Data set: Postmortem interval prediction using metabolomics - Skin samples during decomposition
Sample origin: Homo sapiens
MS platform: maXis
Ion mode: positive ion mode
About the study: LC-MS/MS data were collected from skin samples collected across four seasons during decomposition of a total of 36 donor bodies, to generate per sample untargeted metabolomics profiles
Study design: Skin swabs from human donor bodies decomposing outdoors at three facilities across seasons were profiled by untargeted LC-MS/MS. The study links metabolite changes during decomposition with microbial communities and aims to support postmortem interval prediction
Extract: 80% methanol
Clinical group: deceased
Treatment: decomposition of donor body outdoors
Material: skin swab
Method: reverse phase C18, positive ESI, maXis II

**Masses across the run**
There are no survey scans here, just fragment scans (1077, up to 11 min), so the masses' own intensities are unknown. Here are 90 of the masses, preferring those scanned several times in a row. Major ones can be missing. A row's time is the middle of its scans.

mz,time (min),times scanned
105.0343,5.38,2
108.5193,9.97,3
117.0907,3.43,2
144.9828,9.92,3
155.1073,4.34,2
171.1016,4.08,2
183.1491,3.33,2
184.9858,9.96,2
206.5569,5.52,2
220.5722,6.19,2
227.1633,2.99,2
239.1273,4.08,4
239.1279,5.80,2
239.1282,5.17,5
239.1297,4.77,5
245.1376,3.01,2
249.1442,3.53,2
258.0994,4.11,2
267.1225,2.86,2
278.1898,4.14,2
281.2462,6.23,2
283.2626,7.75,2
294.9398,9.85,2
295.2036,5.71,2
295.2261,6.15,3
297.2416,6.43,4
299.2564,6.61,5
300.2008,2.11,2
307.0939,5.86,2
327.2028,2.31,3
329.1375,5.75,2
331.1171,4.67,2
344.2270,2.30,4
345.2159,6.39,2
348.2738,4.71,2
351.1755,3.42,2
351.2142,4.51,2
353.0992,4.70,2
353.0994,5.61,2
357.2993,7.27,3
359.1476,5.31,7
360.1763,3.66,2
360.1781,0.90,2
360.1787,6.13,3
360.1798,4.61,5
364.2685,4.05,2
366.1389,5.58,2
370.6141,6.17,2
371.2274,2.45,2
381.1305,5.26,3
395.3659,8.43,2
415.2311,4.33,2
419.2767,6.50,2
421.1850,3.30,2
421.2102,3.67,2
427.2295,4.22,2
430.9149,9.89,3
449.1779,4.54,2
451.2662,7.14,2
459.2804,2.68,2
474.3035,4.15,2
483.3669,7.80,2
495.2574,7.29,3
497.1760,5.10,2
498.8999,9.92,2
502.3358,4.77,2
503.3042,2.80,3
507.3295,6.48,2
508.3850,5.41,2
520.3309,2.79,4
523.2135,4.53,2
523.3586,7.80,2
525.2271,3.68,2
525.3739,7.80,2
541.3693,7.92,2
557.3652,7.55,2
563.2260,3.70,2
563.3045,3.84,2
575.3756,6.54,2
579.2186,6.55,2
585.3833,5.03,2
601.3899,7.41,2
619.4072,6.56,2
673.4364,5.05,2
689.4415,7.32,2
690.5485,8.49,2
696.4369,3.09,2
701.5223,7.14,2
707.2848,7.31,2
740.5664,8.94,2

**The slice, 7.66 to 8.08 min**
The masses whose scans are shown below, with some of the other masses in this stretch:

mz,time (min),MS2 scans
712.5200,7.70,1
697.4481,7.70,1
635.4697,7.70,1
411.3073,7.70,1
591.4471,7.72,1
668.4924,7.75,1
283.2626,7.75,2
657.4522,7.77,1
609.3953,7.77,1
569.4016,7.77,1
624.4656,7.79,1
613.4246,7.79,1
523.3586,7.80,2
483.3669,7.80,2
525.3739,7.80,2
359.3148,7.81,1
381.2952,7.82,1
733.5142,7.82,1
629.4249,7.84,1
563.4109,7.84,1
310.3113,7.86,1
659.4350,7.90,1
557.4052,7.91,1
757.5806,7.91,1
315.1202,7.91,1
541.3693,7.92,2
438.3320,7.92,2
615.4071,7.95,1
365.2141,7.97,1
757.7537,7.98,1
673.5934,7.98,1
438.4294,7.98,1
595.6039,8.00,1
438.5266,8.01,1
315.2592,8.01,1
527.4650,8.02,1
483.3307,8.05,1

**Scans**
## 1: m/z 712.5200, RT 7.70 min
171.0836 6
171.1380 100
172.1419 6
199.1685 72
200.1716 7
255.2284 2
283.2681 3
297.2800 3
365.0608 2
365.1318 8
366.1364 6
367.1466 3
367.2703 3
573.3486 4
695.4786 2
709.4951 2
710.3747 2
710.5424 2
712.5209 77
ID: Tentatively CCCCCCCCCC(=O)OCCOCCOCCOCCOCCOCCOCCOCCOCCOC(=O)CCCCCCC (C36H70O12, [M+NH4]+). (p = 0.63).
Peaks: 712.5209: precursor; 199.1685: C12H23O2+; 171.1380: C10H19O2+
Candidates for C36H70O12 [M+NH4]+, with the chance of each: CCCCCCCCCC(=O)OCCOCCOCCOCCOCCOCCOCCOCCOCCOC(=O)CCCCCCC (0.63); CCCCCCCCCC(=O)OCCOCCOCCOCCOCCOCCOCCOCCOCCOC(=O)C(CC)CCCC (0.14); CCCCCCCCCCCC(=O)OCCOCCOCCOCCOCCOCCOCCOCCOCCOC(=O)CCCCC (0.03); something else (0.20)

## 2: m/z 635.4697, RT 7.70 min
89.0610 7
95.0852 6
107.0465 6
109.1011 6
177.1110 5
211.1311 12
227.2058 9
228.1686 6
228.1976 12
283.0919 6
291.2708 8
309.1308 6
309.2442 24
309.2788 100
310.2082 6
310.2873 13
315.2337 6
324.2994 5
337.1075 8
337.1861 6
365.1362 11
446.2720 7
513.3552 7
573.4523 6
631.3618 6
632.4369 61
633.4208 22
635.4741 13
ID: Tentatively CCCCCCCCC=CCCCCCCCC(=O)OCCOCCOCCOCCOCCOCCOCCOCCO or a related isomer (C34H66O10, [M+H]+). This scan alone may not settle the call. (p = 0.58).
Peaks: 635.4741: precursor; 337.1861: C15H29O8+; 315.2337: C21H31O2+; 309.2788: C20H37O2+; 309.2442: C19H33O3+; 291.2708: C20H35O+; 211.1311: C12H19O3+; 109.1011: C8H13+; 95.0852: C7H11+

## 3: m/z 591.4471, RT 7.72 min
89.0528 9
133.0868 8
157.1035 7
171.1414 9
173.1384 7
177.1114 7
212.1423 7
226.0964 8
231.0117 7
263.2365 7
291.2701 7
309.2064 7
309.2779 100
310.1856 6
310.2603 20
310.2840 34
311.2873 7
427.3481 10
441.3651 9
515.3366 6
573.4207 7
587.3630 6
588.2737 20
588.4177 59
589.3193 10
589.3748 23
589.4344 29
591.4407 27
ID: Ion formula probably C32H63O9+. This scan alone may not settle the call.

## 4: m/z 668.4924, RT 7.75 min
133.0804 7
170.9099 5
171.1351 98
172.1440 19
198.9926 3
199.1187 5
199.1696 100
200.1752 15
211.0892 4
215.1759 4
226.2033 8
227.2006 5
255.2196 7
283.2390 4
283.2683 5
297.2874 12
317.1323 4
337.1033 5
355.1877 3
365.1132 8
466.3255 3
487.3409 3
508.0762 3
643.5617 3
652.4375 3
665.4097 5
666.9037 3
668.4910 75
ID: Composition C34H70NO11+; not identified further. This scan alone may not settle the call.

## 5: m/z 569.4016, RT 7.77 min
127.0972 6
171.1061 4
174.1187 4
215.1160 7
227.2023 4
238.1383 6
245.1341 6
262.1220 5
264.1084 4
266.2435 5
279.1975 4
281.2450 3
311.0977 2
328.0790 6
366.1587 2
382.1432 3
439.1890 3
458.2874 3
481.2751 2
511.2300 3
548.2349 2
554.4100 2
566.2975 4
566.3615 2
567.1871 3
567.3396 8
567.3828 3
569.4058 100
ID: Composition C30H58NaO8+; not identified further. This ion alone may not settle the call.

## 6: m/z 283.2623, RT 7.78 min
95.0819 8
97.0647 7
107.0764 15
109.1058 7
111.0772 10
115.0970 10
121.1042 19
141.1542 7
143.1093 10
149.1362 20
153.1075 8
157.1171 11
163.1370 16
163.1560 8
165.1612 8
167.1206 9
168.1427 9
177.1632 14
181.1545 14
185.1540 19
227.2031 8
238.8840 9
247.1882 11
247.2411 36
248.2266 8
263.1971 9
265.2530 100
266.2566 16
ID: Likely the lipid FA 18:1 (C18H34O2, [M+H]+). (p = 0.75).
Peaks: 265.2530: C18H33O+; 247.2411: C18H31+; 227.2031: C14H27O2+; 185.1540: C11H21O2+; 97.0647: C6H9O+

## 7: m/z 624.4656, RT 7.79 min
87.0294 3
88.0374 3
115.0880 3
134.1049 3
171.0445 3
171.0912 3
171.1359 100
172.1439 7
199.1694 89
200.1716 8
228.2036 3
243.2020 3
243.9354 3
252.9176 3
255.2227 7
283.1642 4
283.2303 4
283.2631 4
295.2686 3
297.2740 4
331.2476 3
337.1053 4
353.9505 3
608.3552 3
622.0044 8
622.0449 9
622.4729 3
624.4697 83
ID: Composition C32H66NO10+; not identified further. This scan alone may not settle the call.

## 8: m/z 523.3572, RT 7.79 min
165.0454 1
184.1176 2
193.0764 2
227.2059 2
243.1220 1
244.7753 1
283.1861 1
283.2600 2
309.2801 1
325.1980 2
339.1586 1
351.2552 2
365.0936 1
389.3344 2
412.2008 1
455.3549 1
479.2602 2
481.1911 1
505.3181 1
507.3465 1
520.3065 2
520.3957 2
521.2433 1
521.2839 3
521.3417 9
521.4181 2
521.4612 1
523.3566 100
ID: Composition C28H52NaO7+; not identified further. This ion alone may not settle the call.

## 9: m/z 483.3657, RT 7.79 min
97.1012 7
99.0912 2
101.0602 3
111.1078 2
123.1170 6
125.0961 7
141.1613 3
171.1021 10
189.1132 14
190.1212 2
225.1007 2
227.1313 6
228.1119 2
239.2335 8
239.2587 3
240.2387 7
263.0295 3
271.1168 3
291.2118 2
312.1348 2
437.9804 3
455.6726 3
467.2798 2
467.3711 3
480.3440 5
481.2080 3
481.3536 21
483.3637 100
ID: Ion formula probably C28H51O6+. This ion alone may not settle the call.

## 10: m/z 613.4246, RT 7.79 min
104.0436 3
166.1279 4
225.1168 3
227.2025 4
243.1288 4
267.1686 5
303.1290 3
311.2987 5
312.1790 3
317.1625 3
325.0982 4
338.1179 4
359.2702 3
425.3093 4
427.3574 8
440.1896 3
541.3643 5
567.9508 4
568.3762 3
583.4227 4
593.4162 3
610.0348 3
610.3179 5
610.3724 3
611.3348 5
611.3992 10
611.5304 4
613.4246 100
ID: Neutral losses: HF to 593.4162.

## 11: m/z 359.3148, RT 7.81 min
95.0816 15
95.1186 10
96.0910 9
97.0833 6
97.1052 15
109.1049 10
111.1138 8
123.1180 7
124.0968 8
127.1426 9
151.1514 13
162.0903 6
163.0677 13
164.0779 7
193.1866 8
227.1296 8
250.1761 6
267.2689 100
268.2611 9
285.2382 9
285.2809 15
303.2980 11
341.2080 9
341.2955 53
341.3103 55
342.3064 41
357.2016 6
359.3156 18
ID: A weak lead: MG 18:0, C21H42O4, [M+H]+. Much of the strong signal is not assigned to this ion.

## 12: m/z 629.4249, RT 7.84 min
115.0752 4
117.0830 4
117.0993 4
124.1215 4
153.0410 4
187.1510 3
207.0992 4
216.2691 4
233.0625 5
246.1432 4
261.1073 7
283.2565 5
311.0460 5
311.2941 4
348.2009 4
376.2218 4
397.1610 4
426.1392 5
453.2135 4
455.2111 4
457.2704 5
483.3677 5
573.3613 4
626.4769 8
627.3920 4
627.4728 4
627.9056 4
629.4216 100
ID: Ion formula probably C32H62NaO10+. This ion alone may not settle the call.

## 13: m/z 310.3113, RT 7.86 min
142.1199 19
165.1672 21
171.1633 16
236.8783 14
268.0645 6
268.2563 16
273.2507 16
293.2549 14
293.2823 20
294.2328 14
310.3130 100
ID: Ion formula probably C20H40NO+. This scan alone may not settle the call.

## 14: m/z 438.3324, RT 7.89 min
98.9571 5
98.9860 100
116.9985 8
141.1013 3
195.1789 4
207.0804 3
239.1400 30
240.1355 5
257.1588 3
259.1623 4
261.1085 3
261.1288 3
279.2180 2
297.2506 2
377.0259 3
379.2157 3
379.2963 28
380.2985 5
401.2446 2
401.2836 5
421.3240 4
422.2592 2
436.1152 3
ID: Ion formula probably C22H49NO5P+. (p = 0.57).
Peaks: 379.2963: C20H44O4P+; 240.1355: C9H23NO4P+; 239.1400: C10H24O4P+

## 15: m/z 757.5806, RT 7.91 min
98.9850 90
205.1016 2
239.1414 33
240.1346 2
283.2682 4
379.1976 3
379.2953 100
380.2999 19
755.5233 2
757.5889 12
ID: Composition C40H87O8P2+; not identified further. (p = 0.98).
Peaks: 757.5889: precursor; 379.2953: C20H44O4P+; 98.9850: H4O4P+

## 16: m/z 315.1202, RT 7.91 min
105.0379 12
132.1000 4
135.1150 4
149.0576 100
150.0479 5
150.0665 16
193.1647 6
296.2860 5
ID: Composition C18H19O5+; not identified further. This scan alone may not settle the call. Much of the strong signal is not assigned to this ion.

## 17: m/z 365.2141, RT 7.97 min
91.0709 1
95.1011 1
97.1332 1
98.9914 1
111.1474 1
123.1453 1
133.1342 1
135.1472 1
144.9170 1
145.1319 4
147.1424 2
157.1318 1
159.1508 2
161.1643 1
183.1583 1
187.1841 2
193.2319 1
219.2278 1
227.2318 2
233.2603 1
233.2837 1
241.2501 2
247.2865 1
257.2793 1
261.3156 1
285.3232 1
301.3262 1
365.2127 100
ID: By mass alone: 161.1643 C8H21N2O+, 159.1508 C8H19N2O+, 133.1342 C6H17N2O+.

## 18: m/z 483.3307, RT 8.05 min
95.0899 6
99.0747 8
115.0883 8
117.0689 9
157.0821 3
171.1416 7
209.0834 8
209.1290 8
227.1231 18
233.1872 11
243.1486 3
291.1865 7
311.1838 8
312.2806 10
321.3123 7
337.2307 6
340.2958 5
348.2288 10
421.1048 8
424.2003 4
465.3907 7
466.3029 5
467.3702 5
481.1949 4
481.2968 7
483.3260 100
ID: Neutral losses: NH3 to 466.3029. By mass alone: 115.0883 C5H11N2O+.

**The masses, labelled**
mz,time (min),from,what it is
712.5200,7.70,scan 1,"tentatively CCCCCCCCCC(=O)OCCOCCOCCOCCOCCOCCOCCOCCOCCOC(=O)CCCCCCC, C36H70O12 [M+NH4]+, usually a lab contaminant"
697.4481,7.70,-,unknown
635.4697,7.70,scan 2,"tentatively CCCCCCCCC=CCCCCCCCC(=O)OCCOCCOCCOCCOCCOCCOCCOCCO or an isomer, C34H66O10 [M+H]+, usually a lab contaminant"
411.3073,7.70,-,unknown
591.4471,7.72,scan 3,tentatively C32H63O9+
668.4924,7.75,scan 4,probably C34H70NO11+
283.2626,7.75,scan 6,"likely FA 18:1, C18H34O2 [M+H]+"
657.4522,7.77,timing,"probably [M+Na]+ of the molecule that gives 635.4697 (C34H66O10), usually a lab contaminant"
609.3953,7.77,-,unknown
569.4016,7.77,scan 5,probably C30H58NaO8+
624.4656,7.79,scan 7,probably C32H66NO10+
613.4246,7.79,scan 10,unknown
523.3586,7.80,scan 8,probably C28H52NaO7+
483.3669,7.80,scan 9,tentatively C28H51O6+
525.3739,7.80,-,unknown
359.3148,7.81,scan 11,"tentatively MG 18:0, C21H42O4 [M+H]+ (the spectrum may be mixed)"
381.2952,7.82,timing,probably [M+Na]+ of the molecule that gives 359.3148 (tentatively MG 18:0)
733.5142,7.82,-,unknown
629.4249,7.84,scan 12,tentatively C32H62NaO10+
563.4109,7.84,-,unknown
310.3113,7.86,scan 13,tentatively C20H40NO+
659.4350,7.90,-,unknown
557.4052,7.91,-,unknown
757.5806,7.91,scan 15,C40H87O8P2+
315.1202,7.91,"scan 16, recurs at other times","probably C18H19O5+ (the spectrum may be mixed) (perhaps background, or a peak's tail)"
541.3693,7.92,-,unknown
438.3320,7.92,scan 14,tentatively C22H49NO5P+
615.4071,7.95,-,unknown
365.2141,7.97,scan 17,unknown
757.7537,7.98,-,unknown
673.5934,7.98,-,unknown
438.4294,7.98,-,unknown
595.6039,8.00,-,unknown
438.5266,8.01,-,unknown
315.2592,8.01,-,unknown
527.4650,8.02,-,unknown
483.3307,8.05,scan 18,unknown

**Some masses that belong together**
- At 7.70 min, 2 masses probably come from one molecule, tentatively CCCCCCCCC=CCCCCCCCC(=O)OCCOCCOCCOCCOCCOCCOCCOCCO or an isomer (C34H66O10), usually a lab contaminant: 635.4697 [M+H]+ and 657.4522 [M+Na]+.
- At 7.81 min, 2 masses probably come from one molecule, tentatively MG 18:0 (C21H42O4): 359.3148 [M+H]+ and 381.2952 [M+Na]+.